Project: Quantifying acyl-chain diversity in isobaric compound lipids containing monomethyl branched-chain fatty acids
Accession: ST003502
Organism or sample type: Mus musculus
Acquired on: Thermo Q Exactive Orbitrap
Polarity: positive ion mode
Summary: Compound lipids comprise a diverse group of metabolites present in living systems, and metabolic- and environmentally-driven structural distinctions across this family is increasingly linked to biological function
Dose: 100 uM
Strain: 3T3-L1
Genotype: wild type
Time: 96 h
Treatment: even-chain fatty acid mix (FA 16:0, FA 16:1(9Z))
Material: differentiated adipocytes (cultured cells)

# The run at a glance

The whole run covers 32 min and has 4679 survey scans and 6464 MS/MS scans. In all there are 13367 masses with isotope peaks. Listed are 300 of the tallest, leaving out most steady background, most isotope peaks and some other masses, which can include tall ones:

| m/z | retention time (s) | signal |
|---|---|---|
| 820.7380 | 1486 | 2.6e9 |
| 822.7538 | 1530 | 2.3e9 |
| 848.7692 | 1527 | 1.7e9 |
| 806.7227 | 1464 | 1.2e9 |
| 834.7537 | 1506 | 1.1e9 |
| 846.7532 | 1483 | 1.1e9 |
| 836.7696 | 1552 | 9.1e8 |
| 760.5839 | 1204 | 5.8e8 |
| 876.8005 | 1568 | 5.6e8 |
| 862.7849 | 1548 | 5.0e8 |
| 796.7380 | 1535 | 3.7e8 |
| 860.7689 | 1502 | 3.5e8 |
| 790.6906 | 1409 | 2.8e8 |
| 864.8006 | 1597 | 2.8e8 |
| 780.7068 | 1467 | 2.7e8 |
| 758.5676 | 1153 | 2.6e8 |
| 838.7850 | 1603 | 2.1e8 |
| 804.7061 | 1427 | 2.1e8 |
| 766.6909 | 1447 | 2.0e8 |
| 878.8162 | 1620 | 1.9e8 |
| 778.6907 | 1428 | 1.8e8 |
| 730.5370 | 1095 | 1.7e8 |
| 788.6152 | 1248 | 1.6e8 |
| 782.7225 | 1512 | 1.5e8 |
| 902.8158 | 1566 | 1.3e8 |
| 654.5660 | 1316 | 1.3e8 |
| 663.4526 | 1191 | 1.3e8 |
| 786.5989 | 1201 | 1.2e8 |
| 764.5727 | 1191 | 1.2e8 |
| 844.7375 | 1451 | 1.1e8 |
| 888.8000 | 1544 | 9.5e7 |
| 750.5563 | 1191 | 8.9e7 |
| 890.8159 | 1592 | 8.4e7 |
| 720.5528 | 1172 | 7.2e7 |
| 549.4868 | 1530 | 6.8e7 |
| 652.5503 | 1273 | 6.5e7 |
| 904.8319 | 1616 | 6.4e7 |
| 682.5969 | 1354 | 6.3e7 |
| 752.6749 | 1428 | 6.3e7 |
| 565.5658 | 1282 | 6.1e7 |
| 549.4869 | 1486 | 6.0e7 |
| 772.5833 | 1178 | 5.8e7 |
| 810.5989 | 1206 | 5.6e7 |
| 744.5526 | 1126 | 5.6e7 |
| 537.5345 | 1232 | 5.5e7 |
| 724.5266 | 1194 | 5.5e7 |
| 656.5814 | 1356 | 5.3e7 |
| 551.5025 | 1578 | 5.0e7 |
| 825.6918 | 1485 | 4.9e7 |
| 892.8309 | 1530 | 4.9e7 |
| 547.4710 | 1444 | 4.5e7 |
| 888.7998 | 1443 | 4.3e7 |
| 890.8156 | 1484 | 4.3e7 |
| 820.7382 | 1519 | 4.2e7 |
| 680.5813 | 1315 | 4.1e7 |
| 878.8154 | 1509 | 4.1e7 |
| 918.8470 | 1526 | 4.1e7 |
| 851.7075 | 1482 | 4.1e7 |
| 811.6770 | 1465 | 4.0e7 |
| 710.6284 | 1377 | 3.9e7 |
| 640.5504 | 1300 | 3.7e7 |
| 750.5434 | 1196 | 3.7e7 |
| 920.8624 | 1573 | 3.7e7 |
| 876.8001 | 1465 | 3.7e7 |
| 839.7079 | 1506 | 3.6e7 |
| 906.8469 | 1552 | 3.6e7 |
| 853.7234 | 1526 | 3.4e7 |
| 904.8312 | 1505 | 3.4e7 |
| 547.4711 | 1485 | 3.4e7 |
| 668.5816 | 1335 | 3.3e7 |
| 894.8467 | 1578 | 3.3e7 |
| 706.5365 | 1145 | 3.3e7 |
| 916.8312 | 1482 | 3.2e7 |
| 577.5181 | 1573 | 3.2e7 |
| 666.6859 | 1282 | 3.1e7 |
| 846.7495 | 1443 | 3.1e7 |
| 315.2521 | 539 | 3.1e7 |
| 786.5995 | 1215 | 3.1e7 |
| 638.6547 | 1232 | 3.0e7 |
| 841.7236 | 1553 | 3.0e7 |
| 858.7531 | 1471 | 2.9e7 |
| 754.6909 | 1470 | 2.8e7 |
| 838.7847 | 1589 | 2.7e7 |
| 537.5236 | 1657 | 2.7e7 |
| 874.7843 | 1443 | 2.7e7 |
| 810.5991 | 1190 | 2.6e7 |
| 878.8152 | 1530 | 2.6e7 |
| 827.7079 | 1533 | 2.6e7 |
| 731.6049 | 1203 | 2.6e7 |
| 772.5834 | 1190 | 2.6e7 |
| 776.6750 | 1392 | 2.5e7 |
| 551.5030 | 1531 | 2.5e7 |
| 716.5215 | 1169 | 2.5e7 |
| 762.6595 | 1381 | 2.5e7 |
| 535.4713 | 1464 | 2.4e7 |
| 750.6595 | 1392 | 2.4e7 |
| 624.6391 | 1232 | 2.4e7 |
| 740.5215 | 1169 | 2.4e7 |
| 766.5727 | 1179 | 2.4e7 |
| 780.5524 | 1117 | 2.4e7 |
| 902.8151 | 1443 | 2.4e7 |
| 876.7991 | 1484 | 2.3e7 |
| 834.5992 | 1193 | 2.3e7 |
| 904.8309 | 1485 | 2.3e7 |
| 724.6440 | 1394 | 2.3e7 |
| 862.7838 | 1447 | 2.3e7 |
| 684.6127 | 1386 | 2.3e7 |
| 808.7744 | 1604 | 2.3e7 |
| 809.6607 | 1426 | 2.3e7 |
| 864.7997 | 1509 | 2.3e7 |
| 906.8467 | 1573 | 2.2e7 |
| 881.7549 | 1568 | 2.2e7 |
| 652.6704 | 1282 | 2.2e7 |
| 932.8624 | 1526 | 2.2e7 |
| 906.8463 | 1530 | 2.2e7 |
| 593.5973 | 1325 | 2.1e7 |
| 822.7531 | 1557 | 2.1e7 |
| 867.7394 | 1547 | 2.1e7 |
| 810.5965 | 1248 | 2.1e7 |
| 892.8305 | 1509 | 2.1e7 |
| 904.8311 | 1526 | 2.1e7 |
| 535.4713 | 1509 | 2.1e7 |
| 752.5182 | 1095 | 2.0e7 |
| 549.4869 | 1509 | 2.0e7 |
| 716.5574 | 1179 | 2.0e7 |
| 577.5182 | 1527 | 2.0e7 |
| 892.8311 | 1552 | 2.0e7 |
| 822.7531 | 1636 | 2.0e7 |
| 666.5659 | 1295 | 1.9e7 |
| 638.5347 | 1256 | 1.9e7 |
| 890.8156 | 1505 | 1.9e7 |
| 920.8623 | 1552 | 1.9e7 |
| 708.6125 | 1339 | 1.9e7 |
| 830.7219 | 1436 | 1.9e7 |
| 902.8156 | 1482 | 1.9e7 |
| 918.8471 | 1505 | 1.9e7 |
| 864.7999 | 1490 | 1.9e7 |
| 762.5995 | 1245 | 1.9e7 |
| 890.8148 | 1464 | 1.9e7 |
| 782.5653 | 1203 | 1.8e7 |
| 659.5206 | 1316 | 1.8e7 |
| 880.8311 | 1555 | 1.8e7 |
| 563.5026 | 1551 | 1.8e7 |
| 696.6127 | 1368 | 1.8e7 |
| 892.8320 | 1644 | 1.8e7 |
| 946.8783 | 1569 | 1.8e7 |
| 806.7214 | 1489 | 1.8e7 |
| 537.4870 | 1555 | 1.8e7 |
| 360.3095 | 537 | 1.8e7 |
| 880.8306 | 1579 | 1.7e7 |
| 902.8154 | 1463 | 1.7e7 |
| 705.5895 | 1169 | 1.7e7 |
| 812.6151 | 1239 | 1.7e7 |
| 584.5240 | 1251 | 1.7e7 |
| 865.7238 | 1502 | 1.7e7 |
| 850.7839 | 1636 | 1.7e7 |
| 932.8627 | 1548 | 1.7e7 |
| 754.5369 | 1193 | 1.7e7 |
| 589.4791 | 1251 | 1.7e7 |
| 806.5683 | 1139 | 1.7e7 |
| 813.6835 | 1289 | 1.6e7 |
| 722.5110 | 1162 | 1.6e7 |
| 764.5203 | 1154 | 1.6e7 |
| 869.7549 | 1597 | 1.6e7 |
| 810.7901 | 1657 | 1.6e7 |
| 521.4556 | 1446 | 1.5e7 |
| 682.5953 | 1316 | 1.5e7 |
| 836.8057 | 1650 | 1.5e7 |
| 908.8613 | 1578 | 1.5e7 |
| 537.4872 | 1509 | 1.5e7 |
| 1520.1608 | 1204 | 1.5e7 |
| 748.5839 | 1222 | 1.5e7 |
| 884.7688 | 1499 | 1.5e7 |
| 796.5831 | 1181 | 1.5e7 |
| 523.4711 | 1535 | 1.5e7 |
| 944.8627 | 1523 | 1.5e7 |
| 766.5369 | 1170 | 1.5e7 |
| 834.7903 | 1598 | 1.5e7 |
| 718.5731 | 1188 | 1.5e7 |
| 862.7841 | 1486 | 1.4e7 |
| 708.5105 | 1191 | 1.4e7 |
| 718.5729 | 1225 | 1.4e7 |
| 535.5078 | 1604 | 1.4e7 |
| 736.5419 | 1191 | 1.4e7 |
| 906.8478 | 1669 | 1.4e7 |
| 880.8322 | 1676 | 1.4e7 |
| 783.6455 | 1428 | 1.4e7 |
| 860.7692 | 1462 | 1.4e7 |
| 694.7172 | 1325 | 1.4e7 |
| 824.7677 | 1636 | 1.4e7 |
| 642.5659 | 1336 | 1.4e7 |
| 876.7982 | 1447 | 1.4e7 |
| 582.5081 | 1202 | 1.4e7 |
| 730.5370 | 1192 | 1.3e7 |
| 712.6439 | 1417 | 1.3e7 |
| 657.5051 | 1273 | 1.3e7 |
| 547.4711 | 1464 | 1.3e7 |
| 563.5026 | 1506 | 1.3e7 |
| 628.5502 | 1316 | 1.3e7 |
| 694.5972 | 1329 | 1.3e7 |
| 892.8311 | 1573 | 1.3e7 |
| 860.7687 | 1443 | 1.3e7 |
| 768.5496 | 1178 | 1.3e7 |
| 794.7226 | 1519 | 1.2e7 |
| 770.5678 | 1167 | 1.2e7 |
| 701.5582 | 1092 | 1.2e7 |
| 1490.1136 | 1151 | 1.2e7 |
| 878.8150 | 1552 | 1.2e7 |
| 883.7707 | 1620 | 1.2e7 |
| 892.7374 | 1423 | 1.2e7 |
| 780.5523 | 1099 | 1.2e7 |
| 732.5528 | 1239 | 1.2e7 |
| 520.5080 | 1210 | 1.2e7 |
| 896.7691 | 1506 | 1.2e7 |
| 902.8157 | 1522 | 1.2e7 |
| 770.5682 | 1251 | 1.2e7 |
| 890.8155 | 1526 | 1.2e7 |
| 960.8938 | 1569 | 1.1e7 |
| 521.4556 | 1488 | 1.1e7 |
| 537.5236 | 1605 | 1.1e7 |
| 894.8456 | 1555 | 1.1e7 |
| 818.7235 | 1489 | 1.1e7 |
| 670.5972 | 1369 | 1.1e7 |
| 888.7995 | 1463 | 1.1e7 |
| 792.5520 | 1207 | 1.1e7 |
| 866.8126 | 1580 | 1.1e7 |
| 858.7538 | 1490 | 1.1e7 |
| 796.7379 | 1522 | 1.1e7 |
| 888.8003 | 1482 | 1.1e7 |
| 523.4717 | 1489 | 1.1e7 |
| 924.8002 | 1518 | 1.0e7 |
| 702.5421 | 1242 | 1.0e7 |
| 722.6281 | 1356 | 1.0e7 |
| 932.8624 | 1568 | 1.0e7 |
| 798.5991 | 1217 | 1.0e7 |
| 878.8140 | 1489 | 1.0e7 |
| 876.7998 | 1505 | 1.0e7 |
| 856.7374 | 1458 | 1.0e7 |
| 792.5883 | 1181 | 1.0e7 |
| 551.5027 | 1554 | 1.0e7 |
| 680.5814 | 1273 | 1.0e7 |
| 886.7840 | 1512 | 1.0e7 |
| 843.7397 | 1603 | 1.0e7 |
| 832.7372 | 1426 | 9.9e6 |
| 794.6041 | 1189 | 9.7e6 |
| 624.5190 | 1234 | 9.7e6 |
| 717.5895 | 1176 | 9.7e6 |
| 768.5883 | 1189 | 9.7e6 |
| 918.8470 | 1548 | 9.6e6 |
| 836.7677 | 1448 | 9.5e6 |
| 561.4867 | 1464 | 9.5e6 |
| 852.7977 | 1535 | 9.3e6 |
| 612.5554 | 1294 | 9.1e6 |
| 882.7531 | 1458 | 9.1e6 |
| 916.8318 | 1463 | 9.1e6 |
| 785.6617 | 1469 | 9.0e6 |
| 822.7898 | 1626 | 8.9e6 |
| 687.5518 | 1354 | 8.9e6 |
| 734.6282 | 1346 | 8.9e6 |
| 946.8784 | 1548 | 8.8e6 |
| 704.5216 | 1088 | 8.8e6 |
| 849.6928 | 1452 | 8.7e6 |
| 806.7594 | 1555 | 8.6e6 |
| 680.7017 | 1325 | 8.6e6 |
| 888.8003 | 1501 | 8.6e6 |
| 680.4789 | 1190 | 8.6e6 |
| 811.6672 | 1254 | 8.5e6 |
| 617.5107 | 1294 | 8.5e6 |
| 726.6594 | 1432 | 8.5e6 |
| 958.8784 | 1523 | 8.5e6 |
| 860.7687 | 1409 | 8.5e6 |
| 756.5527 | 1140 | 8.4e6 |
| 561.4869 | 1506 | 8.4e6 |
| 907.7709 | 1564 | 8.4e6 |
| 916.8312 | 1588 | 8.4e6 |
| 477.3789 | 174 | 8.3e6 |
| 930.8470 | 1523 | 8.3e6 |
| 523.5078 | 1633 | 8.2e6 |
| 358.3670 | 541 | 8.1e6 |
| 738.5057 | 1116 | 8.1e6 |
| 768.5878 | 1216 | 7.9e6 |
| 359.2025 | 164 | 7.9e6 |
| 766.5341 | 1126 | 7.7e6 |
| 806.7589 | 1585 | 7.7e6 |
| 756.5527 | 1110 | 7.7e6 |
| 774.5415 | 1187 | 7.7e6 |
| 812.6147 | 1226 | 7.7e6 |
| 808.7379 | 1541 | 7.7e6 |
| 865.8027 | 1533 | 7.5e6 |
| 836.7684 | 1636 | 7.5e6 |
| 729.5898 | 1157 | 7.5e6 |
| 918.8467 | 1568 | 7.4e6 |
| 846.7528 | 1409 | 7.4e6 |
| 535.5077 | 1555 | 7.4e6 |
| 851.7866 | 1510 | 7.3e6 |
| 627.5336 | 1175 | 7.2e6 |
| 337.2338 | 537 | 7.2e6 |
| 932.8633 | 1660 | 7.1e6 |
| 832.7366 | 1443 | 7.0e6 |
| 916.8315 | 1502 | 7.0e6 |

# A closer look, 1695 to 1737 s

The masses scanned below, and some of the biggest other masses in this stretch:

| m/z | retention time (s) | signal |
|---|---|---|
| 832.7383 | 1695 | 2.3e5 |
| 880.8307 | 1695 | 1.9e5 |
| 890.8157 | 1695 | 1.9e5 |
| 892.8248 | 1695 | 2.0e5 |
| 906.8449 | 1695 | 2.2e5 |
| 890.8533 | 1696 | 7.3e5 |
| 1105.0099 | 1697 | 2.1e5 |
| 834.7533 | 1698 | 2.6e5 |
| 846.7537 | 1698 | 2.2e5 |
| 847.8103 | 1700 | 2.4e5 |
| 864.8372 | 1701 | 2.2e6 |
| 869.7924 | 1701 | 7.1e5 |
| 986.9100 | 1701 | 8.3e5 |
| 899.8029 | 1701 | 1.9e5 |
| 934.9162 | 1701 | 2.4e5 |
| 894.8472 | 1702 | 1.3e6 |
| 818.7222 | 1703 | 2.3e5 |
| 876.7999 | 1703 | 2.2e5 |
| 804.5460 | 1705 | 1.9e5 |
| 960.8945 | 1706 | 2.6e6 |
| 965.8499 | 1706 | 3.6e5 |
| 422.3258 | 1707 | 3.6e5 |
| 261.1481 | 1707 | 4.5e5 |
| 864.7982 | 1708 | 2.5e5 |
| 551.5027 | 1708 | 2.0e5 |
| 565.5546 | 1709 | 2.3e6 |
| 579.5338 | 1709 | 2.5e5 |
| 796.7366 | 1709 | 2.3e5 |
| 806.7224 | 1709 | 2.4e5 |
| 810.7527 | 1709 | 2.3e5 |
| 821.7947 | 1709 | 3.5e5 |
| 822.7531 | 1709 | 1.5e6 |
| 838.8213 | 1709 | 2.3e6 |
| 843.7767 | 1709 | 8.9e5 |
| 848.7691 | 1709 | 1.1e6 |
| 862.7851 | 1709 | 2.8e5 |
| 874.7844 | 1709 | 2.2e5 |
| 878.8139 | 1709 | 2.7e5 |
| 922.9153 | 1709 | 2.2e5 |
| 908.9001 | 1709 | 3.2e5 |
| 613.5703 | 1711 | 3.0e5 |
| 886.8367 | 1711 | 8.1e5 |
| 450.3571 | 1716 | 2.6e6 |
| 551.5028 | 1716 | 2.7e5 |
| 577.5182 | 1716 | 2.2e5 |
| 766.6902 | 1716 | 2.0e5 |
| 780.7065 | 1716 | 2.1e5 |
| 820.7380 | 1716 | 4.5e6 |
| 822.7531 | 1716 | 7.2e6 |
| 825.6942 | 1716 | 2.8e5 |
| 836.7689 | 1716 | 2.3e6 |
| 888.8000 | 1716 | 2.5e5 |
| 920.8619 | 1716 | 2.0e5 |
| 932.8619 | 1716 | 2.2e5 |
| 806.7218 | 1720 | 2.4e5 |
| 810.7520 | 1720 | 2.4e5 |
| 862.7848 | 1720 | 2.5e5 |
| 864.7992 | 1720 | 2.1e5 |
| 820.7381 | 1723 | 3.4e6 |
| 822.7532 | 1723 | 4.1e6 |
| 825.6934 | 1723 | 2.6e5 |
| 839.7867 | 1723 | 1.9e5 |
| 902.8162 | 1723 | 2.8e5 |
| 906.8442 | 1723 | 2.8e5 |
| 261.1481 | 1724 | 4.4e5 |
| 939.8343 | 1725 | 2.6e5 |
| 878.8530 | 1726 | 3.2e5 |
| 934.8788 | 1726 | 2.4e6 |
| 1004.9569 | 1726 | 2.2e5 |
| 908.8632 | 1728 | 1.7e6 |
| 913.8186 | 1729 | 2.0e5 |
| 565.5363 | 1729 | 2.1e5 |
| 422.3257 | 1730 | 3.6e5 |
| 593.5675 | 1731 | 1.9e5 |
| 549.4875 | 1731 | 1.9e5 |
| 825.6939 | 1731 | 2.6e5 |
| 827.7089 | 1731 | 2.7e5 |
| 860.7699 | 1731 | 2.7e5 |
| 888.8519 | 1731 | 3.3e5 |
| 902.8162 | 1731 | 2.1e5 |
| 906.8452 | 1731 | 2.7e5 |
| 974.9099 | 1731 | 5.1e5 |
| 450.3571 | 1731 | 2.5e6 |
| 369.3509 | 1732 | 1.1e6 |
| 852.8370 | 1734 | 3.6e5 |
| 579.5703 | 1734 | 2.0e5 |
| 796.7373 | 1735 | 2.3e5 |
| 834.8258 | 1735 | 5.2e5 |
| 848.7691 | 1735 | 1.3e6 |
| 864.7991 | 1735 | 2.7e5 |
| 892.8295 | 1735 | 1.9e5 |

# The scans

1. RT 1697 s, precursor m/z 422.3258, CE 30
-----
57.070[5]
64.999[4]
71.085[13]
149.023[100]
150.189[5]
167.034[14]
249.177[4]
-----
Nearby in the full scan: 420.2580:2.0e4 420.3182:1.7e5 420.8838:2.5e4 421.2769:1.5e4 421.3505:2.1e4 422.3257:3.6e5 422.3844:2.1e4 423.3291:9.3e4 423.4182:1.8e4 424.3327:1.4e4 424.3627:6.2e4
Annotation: Likely formula C25H40O4 ([M+NH4]+, ion C25H44NO4+).
Assigned peaks:
- m/z 57.070 C4H9+
- m/z 71.085 C5H11+
- m/z 149.023 C8H5O3+
- m/z 167.034 C8H7O4+

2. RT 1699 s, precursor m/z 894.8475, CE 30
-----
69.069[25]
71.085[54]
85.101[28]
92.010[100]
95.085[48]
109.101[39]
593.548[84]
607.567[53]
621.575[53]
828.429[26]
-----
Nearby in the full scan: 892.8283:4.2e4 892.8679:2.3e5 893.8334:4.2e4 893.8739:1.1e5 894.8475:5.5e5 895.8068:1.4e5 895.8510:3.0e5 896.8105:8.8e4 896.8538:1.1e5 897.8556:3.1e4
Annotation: Ion formula C56H112NO6+; adduct and structure open. Class: Glycerolipids.
Assigned peaks:
- m/z 69.069 C5H9+
- m/z 71.085 C5H11+
- m/z 85.101 C6H13+
- m/z 95.085 C7H11+
- m/z 109.101 C8H13+
- m/z 593.548 C38H73O4+
- m/z 607.567 C39H75O4+

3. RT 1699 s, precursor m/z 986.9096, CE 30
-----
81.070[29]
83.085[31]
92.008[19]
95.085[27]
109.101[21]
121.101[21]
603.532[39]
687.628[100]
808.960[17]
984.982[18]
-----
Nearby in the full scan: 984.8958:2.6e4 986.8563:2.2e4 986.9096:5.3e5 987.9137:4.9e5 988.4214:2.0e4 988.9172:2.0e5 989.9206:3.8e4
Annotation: Level 3: TG 60:3 | C63H116O6 | [M+NH4]+.
Assigned peaks:
- m/z 81.070 C6H9+
- m/z 83.085 C6H11+
- m/z 95.085 C7H11+
- m/z 109.101 C8H13+
- m/z 121.101 C9H13+
- m/z 603.532 C39H71O4+
- m/z 687.628 C45H83O4+

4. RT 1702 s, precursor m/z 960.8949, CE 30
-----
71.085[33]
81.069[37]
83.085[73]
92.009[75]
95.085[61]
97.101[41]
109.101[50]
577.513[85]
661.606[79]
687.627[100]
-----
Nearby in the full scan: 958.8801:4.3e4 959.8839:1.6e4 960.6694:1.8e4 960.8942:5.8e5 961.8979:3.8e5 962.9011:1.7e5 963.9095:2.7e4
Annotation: Ion formula probably C61H118NO6+.
Assigned peaks:
- m/z 71.085 C5H11+
- m/z 81.069 C6H9+
- m/z 83.085 C6H11+
- m/z 95.085 C7H11+
- m/z 97.101 C7H13+
- m/z 109.101 C8H13+
- m/z 687.627 C45H83O4+

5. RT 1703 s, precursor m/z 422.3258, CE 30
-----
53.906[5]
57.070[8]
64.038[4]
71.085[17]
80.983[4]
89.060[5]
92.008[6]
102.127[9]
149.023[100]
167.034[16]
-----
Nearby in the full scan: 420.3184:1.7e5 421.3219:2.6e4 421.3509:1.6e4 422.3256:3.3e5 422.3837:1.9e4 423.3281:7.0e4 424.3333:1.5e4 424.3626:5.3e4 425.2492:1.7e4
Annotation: Likely formula C25H40O4 ([M+NH4]+, ion C25H44NO4+). Class: Benzene and substituted derivatives.
Assigned peaks:
- m/z 57.070 C4H9+
- m/z 71.085 C5H11+
- m/z 149.023 C8H5O3+
- m/z 167.034 C8H7O4+

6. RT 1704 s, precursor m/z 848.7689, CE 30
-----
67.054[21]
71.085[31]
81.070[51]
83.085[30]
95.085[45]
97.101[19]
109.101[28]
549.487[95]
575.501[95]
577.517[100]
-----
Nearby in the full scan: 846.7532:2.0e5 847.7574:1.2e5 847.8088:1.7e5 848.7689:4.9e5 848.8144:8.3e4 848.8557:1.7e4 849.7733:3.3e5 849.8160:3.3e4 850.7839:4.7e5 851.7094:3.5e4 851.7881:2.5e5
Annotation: triacylglycerol; TG 50:2; C53H98O6; [M+NH4]+.
Assigned peaks:
- m/z 67.054 C5H7+
- m/z 71.085 C5H11+
- m/z 81.070 C6H9+
- m/z 83.085 C6H11+
- m/z 95.085 C7H11+
- m/z 97.101 C7H13+
- m/z 109.101 C8H13+
- m/z 549.487 C35H65O4+
- m/z 575.501 C37H67O4+
- m/z 577.517 C37H69O4+

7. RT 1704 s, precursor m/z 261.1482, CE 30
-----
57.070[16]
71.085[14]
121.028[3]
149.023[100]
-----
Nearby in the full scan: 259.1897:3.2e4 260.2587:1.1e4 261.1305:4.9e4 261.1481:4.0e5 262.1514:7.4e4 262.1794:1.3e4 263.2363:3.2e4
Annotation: Ion formula C16H21O3+; adduct and structure open. Class: Benzene and substituted derivatives.
Assigned peaks:
- m/z 57.070 C4H9+
- m/z 71.085 C5H11+
- m/z 149.023 C8H5O3+

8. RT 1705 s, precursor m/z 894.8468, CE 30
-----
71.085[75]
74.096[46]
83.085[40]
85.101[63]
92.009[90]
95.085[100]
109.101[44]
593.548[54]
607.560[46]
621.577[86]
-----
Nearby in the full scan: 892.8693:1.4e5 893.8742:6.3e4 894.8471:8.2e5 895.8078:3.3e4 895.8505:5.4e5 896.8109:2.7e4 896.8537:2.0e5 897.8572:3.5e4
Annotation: Ion formula C56H112NO6+; adduct and structure open. Class: Glycerolipids.
Assigned peaks:
- m/z 71.085 C5H11+
- m/z 83.085 C6H11+
- m/z 85.101 C6H13+
- m/z 95.085 C7H11+
- m/z 109.101 C8H13+
- m/z 593.548 C38H73O4+

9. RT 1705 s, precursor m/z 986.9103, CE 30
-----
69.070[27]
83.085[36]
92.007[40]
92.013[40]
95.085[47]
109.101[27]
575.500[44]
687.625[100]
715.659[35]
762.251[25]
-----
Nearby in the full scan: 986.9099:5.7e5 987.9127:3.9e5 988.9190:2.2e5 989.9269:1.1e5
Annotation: Ion formula C63H120NO6+; adduct and structure open.
Assigned peaks:
- m/z 69.070 C5H9+
- m/z 83.085 C6H11+
- m/z 95.085 C7H11+
- m/z 109.101 C8H13+
- m/z 687.625 C45H83O4+
- m/z 715.659 C47H87O4+

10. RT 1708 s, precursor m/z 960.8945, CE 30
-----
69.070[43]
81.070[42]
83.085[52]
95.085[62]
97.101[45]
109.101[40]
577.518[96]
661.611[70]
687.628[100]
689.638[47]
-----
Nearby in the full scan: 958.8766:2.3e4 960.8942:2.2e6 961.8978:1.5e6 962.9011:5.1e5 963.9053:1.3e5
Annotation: Lipid: TG 58:2 (C61H114O6, [M+NH4]+).
Assigned peaks:
- m/z 69.070 C5H9+
- m/z 81.070 C6H9+
- m/z 83.085 C6H11+
- m/z 95.085 C7H11+
- m/z 97.101 C7H13+
- m/z 109.101 C8H13+
- m/z 577.518 C37H69O4+
- m/z 661.611 C43H81O4+
- m/z 687.628 C45H83O4+

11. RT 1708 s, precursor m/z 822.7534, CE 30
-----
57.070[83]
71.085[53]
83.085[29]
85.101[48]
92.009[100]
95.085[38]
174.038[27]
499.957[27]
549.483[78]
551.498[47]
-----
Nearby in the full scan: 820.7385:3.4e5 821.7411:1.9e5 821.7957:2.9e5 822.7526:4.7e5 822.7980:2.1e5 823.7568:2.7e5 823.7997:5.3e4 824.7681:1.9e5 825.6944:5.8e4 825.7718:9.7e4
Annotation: Likely formula C51H96O6 ([M+NH4]+, ion C51H100NO6+). Class: Glycerolipids.
Assigned peaks:
- m/z 57.070 C4H9+
- m/z 71.085 C5H11+
- m/z 83.085 C6H11+
- m/z 85.101 C6H13+
- m/z 95.085 C7H11+

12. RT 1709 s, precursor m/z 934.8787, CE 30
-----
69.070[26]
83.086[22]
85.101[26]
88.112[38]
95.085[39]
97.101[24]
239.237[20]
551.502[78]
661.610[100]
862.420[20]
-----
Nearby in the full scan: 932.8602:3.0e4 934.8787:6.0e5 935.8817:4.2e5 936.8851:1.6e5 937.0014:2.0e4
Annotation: Ion formula C59H116NO6+; adduct and structure open. Class: Glycerolipids.
Assigned peaks:
- m/z 69.070 C5H9+
- m/z 83.086 C6H11+
- m/z 85.101 C6H13+
- m/z 95.085 C7H11+
- m/z 97.101 C7H13+
- m/z 239.237 C16H31O+
- m/z 551.502 C35H67O4+
- m/z 661.610 C43H81O4+

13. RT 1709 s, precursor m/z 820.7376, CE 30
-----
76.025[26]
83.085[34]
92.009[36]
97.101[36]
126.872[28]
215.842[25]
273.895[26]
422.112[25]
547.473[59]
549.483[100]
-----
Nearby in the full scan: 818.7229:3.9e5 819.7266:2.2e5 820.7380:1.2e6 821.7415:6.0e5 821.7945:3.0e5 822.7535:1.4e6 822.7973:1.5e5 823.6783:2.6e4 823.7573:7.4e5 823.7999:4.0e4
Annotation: [M+NH4]+ of TG 48:2, C51H94O6 (rule-based lipid annotation).
Assigned peaks:
- m/z 83.085 C6H11+
- m/z 97.101 C7H13+
- m/z 547.473 C35H63O4+

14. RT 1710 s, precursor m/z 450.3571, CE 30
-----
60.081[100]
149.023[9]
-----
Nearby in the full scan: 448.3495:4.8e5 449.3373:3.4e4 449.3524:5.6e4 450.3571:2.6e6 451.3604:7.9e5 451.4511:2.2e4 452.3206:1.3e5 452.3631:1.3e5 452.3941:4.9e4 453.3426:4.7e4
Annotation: Ion formula C27H48NO4+; adduct and structure open.
Assigned peaks:
- m/z 60.081 C3H10N+
- m/z 149.023 C8H5O3+

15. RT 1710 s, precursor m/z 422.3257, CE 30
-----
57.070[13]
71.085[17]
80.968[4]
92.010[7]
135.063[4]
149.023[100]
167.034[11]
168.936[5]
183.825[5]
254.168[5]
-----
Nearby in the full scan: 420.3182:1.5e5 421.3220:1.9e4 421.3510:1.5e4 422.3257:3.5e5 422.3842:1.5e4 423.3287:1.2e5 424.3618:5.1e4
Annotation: Likely formula C25H40O4 ([M+NH4]+, ion C25H44NO4+). Class: Benzene and substituted derivatives.
Assigned peaks:
- m/z 57.070 C4H9+
- m/z 71.085 C5H11+
- m/z 149.023 C8H5O3+
- m/z 167.034 C8H7O4+

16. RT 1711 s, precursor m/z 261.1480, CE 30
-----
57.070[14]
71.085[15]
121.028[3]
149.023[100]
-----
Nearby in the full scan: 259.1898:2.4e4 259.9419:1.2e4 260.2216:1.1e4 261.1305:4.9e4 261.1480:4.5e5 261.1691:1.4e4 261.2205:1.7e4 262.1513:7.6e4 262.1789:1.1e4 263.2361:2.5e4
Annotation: Ion formula C16H21O3+; adduct and structure open.
Assigned peaks:
- m/z 57.070 C4H9+
- m/z 71.085 C5H11+
- m/z 149.023 C8H5O3+

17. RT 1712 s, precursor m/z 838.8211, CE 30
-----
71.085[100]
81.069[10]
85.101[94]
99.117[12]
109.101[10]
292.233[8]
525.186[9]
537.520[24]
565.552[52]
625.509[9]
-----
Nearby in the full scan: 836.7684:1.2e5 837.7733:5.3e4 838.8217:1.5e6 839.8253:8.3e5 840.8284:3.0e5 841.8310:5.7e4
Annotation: Ion formula probably C53H108NO5+.
Assigned peaks:
- m/z 71.085 C5H11+
- m/z 81.069 C6H9+
- m/z 85.101 C6H13+
- m/z 99.117 C7H15+
- m/z 109.101 C8H13+
- m/z 565.552 C37H73O3+

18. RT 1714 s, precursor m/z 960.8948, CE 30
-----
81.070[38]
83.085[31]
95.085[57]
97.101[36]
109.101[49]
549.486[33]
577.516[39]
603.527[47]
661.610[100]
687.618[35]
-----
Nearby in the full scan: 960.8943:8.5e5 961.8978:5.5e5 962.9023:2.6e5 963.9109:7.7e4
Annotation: Likely formula C61H114O6 ([M+NH4]+, ion C61H118NO6+).
Assigned peaks:
- m/z 81.070 C6H9+
- m/z 83.085 C6H11+
- m/z 95.085 C7H11+
- m/z 97.101 C7H13+
- m/z 109.101 C8H13+
- m/z 549.486 C35H65O4+
- m/z 577.516 C37H69O4+
- m/z 661.610 C43H81O4+

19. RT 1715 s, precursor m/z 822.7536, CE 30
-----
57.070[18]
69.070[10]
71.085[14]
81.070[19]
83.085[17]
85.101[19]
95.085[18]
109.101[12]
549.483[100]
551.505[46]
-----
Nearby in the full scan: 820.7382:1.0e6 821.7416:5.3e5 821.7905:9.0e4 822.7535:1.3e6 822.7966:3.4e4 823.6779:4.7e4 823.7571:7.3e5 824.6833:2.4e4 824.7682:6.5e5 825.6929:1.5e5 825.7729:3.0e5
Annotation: triacylglycerol; TG 48:1; C51H96O6; [M+NH4]+.
Assigned peaks:
- m/z 57.070 C4H9+
- m/z 69.070 C5H9+
- m/z 71.085 C5H11+
- m/z 81.070 C6H9+
- m/z 83.085 C6H11+
- m/z 85.101 C6H13+
- m/z 95.085 C7H11+
- m/z 109.101 C8H13+

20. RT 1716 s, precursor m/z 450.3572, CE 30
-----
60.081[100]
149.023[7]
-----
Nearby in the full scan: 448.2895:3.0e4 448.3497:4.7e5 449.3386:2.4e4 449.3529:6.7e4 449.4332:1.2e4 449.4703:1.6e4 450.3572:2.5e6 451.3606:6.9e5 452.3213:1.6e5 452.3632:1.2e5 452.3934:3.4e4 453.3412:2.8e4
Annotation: Ion formula C27H48NO4+; adduct and structure open.
Assigned peaks:
- m/z 60.081 C3H10N+
- m/z 149.023 C8H5O3+

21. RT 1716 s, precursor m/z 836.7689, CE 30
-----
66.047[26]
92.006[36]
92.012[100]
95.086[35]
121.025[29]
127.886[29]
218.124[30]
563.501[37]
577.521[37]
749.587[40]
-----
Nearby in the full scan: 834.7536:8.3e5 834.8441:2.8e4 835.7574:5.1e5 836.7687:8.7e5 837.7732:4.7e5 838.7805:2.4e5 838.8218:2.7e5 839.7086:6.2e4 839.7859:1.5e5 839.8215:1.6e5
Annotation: Ion formula probably C52H102NO6+.

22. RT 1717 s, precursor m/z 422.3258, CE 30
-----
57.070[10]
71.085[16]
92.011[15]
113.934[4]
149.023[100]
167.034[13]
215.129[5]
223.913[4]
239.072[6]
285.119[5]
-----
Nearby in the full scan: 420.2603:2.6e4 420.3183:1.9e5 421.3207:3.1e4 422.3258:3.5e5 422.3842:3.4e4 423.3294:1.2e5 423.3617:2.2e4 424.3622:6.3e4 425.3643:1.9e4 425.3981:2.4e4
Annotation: Likely formula C25H40O4 ([M+NH4]+, ion C25H44NO4+). Class: Benzene and substituted derivatives.
Assigned peaks:
- m/z 57.070 C4H9+
- m/z 71.085 C5H11+
- m/z 149.023 C8H5O3+
- m/z 167.034 C8H7O4+

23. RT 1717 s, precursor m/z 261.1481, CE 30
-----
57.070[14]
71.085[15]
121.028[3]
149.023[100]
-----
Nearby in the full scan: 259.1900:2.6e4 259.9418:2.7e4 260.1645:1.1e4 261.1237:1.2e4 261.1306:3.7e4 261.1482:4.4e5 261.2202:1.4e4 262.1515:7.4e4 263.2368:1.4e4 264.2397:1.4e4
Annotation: Ion formula C16H21O3+; adduct and structure open.
Assigned peaks:
- m/z 57.070 C4H9+
- m/z 71.085 C5H11+
- m/z 149.023 C8H5O3+

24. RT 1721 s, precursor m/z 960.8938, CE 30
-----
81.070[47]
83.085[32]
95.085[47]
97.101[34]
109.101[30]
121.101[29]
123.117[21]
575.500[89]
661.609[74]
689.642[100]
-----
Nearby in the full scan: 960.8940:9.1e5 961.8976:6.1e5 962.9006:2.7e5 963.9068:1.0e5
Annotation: Ion formula C61H118NO6+; adduct and structure open. Class: Glycerolipids.
Assigned peaks:
- m/z 81.070 C6H9+
- m/z 83.085 C6H11+
- m/z 95.085 C7H11+
- m/z 97.101 C7H13+
- m/z 109.101 C8H13+
- m/z 121.101 C9H13+
- m/z 123.117 C9H15+
- m/z 661.609 C43H81O4+
- m/z 689.642 C45H85O4+

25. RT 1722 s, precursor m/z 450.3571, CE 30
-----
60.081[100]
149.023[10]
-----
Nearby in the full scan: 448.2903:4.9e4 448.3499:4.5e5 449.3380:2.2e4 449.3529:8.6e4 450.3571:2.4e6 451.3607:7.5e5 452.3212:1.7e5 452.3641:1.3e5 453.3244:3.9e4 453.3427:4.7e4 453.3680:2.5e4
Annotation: Ion formula C27H48NO4+; adduct and structure open.
Assigned peaks:
- m/z 60.081 C3H10N+
- m/z 149.023 C8H5O3+

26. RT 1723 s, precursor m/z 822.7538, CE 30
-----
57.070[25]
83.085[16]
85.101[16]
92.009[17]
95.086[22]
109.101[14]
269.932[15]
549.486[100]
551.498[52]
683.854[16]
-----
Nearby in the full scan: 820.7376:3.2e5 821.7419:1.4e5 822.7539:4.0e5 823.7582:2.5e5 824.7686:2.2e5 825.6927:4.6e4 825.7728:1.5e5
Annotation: Likely formula C51H96O6 ([M+NH4]+, ion C51H100NO6+). Class: Glycerolipids.
Assigned peaks:
- m/z 57.070 C4H9+
- m/z 83.085 C6H11+
- m/z 85.101 C6H13+
- m/z 95.086 C7H11+
- m/z 109.101 C8H13+
- m/z 549.486 C35H65O4+

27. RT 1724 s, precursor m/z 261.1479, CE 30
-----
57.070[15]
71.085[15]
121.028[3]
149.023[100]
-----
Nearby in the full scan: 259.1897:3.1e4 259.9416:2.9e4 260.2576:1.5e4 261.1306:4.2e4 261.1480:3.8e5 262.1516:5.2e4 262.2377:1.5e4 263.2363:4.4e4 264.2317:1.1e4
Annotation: Ion formula C16H21O3+; adduct and structure open. Class: Benzene and substituted derivatives.
Assigned peaks:
- m/z 57.070 C4H9+
- m/z 71.085 C5H11+
- m/z 149.023 C8H5O3+

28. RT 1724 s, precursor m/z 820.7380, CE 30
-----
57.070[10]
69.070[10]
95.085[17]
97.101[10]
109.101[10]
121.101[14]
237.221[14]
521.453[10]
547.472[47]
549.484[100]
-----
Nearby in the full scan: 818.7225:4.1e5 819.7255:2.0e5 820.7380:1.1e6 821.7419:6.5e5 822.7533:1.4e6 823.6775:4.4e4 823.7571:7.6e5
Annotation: triacylglycerol; TG 48:2; C51H94O6; [M+NH4]+.
Assigned peaks:
- m/z 57.070 C4H9+
- m/z 69.070 C5H9+
- m/z 95.085 C7H11+
- m/z 97.101 C7H13+
- m/z 109.101 C8H13+
- m/z 121.101 C9H13+
- m/z 237.221 C16H29O+
- m/z 547.472 C35H63O4+

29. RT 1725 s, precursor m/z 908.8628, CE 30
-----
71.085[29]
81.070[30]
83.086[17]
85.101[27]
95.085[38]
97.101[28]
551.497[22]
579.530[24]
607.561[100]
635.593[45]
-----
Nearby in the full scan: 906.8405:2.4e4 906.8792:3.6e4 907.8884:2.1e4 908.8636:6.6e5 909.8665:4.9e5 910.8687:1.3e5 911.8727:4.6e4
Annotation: triacylglycerol; TG 54:0; C57H110O6; [M+NH4]+.
Assigned peaks:
- m/z 71.085 C5H11+
- m/z 81.070 C6H9+
- m/z 83.086 C6H11+
- m/z 85.101 C6H13+
- m/z 95.085 C7H11+
- m/z 97.101 C7H13+

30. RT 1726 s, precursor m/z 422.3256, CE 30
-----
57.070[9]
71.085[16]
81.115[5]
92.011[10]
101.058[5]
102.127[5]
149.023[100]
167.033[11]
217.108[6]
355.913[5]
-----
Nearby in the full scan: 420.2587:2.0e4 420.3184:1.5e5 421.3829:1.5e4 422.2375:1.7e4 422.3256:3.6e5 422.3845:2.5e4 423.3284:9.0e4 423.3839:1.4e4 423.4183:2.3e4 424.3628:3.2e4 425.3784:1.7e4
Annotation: Likely formula C25H40O4 ([M+NH4]+, ion C25H44NO4+).
Assigned peaks:
- m/z 57.070 C4H9+
- m/z 71.085 C5H11+
- m/z 149.023 C8H5O3+
- m/z 167.033 C8H7O4+

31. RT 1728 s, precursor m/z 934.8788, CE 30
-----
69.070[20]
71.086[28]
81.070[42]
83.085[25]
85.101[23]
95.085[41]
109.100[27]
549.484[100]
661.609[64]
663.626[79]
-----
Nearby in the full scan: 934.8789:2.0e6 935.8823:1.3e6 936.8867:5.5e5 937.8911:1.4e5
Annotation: [M+NH4]+ of TG 56:1, C59H112O6 (rule-based lipid annotation).
Assigned peaks:
- m/z 69.070 C5H9+
- m/z 71.086 C5H11+
- m/z 81.070 C6H9+
- m/z 83.085 C6H11+
- m/z 85.101 C6H13+
- m/z 95.085 C7H11+
- m/z 109.100 C8H13+
- m/z 661.609 C43H81O4+
- m/z 663.626 C43H83O4+

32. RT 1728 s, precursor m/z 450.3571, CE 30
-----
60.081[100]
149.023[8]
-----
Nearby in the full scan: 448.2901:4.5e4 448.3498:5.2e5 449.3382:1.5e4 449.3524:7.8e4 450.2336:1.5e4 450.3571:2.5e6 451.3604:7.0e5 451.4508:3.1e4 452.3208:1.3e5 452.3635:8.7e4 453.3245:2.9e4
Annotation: Ion formula C27H48NO4+; adduct and structure open.
Assigned peaks:
- m/z 60.081 C3H10N+
- m/z 149.023 C8H5O3+

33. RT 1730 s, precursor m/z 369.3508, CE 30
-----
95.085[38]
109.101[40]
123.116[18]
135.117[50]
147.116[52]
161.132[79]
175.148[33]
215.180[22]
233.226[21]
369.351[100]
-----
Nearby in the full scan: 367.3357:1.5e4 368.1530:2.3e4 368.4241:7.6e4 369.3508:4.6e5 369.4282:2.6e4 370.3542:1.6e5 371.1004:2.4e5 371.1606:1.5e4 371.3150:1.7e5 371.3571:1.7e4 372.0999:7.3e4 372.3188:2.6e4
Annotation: Ion formula C27H45+; adduct and structure open. Class: Steroids and steroid derivatives.
Assigned peaks:
- m/z 95.085 C7H11+
- m/z 109.101 C8H13+
- m/z 123.116 C9H15+
- m/z 135.117 C10H15+
- m/z 147.116 C11H15+
- m/z 161.132 C12H17+
- m/z 175.148 C13H19+
- m/z 233.226 C17H29+
- m/z 369.351 C27H45+ (precursor)

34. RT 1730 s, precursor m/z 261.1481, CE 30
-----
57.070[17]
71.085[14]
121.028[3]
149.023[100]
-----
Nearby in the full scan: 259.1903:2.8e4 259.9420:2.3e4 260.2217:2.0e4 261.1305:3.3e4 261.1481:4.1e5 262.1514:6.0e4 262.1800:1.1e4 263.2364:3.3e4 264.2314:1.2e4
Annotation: Ion formula C16H21O3+; adduct and structure open. Class: Benzene and substituted derivatives.
Assigned peaks:
- m/z 57.070 C4H9+
- m/z 71.085 C5H11+
- m/z 149.023 C8H5O3+

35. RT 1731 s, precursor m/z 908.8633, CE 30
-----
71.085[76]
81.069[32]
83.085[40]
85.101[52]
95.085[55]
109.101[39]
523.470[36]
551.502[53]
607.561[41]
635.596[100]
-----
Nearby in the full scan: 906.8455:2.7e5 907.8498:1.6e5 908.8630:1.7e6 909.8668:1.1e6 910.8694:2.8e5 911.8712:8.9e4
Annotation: triacylglycerol; TG 54:0; C57H110O6; [M+NH4]+.
Assigned peaks:
- m/z 71.085 C5H11+
- m/z 81.069 C6H9+
- m/z 83.085 C6H11+
- m/z 85.101 C6H13+
- m/z 95.085 C7H11+
- m/z 109.101 C8H13+
- m/z 523.470 C33H63O4+
- m/z 551.502 C35H67O4+
- m/z 635.596 C41H79O4+

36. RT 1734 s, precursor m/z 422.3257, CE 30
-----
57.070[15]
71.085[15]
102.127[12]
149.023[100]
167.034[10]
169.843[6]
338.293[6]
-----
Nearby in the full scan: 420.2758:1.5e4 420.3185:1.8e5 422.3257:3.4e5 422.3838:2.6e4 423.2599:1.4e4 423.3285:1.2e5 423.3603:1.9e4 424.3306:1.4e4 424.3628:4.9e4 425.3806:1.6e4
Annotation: Likely formula C25H40O4 ([M+NH4]+, ion C25H44NO4+). Class: Benzene and substituted derivatives.
Assigned peaks:
- m/z 57.070 C4H9+
- m/z 71.085 C5H11+
- m/z 149.023 C8H5O3+
- m/z 167.034 C8H7O4+

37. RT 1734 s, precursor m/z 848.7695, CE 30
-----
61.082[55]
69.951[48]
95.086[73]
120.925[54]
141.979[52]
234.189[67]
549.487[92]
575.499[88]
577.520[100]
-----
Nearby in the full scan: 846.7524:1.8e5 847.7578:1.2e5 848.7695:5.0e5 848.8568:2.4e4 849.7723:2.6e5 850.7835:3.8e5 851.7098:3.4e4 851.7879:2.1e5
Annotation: Lipid: TG 50:2 (C53H98O6, [M+NH4]+).
Assigned peaks:
- m/z 95.086 C7H11+
- m/z 549.487 C35H65O4+

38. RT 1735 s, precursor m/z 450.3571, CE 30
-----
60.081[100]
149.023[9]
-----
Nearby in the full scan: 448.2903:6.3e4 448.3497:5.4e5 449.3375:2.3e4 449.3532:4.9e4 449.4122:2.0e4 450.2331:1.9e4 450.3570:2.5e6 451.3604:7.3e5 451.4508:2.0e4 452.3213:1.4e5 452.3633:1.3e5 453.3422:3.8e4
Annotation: Ion formula probably C27H48NO4+.
Assigned peaks:
- m/z 60.081 C3H10N+
- m/z 149.023 C8H5O3+

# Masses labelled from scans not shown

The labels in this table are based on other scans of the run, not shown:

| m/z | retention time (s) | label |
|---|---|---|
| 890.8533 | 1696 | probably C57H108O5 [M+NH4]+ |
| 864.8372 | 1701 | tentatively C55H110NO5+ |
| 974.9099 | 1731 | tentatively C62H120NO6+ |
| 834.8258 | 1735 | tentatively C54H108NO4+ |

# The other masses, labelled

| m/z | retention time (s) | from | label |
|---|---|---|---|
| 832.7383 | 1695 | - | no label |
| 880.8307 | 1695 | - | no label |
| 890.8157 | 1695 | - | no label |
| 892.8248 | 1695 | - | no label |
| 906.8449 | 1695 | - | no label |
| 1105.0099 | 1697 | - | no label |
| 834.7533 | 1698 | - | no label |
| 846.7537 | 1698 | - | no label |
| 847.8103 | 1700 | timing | probably [M+H]+ of the molecule that gives 864.8372 (tentatively C55H106O5) |
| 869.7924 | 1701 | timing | probably [M+Na]+ of the molecule that gives 864.8372 (tentatively C55H106O5) |
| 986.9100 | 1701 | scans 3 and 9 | TG 60:3, C63H116O6 [M+NH4]+ |
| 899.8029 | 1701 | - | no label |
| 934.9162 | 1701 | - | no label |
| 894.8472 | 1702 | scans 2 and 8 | C56H112NO6+ |
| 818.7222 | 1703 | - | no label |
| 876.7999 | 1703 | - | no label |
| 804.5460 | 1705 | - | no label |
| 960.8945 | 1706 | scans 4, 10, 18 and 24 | TG 58:2, C61H114O6 [M+NH4]+ |
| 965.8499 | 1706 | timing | probably [M+Na]+ of the molecule that gives 960.8945 (TG 58:2) |
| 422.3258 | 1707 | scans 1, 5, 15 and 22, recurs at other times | probably C25H40O4 [M+NH4]+ (perhaps background, or a peak's tail) |
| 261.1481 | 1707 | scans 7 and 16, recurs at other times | C16H21O3+ (perhaps background, or a peak's tail) |
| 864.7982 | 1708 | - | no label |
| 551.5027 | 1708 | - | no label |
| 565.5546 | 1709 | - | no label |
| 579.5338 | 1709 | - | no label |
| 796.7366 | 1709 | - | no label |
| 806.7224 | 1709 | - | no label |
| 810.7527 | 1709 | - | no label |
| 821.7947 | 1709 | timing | probably [M+H]+ of the molecule that gives 838.8213 (tentatively C53H104O5) |
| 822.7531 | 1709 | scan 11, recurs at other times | probably C51H96O6 [M+NH4]+ (perhaps background, or a peak's tail) |
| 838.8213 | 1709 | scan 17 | tentatively C53H108NO5+, which with 821.7947 and 843.7767 fits [M+NH4]+ of C53H104O5 |
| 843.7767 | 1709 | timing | probably [M+Na]+ of the molecule that gives 838.8213 (tentatively C53H104O5) |
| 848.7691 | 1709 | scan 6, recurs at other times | TG 50:2, C53H98O6 [M+NH4]+ (perhaps background, or a peak's tail) |
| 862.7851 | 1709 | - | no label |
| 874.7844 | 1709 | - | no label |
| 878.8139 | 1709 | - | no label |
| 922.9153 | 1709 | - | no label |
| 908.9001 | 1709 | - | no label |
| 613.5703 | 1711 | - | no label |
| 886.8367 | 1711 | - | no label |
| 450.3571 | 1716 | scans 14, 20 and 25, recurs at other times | C27H48NO4+ (perhaps background, or a peak's tail) |
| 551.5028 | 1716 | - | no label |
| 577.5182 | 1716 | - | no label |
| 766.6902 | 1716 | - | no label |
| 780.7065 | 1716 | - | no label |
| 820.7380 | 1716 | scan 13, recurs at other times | TG 48:2, C51H94O6 [M+NH4]+ (perhaps background, or a peak's tail) |
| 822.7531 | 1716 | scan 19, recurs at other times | TG 48:1, C51H96O6 [M+NH4]+ (perhaps background, or a peak's tail) |
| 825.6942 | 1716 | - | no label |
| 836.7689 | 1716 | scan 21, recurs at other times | tentatively C52H102NO6+ (perhaps background, or a peak's tail) |
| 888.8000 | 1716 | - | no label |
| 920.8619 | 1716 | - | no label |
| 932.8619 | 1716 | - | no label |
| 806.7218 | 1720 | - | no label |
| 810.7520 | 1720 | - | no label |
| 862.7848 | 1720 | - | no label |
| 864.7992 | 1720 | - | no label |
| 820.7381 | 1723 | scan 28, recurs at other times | TG 48:2, C51H94O6 [M+NH4]+ (perhaps background, or a peak's tail) |
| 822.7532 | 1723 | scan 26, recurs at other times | probably C51H96O6 [M+NH4]+ (perhaps background, or a peak's tail) |
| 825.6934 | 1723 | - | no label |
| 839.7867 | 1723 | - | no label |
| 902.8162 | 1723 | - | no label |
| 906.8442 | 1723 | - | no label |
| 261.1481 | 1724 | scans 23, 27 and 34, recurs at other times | C16H21O3+ (perhaps background, or a peak's tail) |
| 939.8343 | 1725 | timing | probably [M+Na]+ of the molecule that gives 934.8788 (TG 56:1) |
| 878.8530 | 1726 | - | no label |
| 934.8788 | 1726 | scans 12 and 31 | TG 56:1, C59H112O6 [M+NH4]+ |
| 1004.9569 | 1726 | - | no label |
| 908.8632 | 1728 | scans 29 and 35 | TG 54:0, C57H110O6 [M+NH4]+ |
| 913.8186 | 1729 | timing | probably [M+Na]+ of the molecule that gives 908.8632 (TG 54:0) |
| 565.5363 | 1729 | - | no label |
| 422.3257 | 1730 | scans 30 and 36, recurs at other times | probably C25H40O4 [M+NH4]+ (perhaps background, or a peak's tail) |
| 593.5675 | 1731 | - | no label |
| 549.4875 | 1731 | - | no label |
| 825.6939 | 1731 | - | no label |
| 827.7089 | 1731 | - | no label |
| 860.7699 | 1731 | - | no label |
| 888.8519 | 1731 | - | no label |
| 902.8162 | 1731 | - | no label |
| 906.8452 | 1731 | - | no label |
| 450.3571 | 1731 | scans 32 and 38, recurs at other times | C27H48NO4+ (perhaps background, or a peak's tail) |
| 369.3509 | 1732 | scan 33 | C27H45+ |
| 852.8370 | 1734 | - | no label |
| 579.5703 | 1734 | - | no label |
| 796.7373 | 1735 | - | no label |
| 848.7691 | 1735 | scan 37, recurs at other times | TG 50:2, C53H98O6 [M+NH4]+ (perhaps background, or a peak's tail) |
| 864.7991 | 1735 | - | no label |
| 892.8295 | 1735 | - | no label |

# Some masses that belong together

- At 1701 s, 3 masses probably come from one molecule, C55H106O5: 864.8372 [M+NH4]+, 847.8103 [M+H]+ and 869.7924 [M+Na]+.
- At 1706 s, 2 masses probably come from one molecule, TG 58:2 (C61H114O6): 960.8945 [M+NH4]+ and 965.8499 [M+Na]+.
- At 1709 s, 3 masses probably come from one molecule, C53H104O5: 838.8213 [M+NH4]+, 821.7947 [M+H]+ and 843.7767 [M+Na]+.
- At 1726 s, 2 masses probably come from one molecule, TG 56:1 (C59H112O6): 934.8788 [M+NH4]+ and 939.8343 [M+Na]+.
- At 1728 s, 2 masses probably come from one molecule, TG 54:0 (C57H110O6): 908.8632 [M+NH4]+ and 913.8186 [M+Na]+.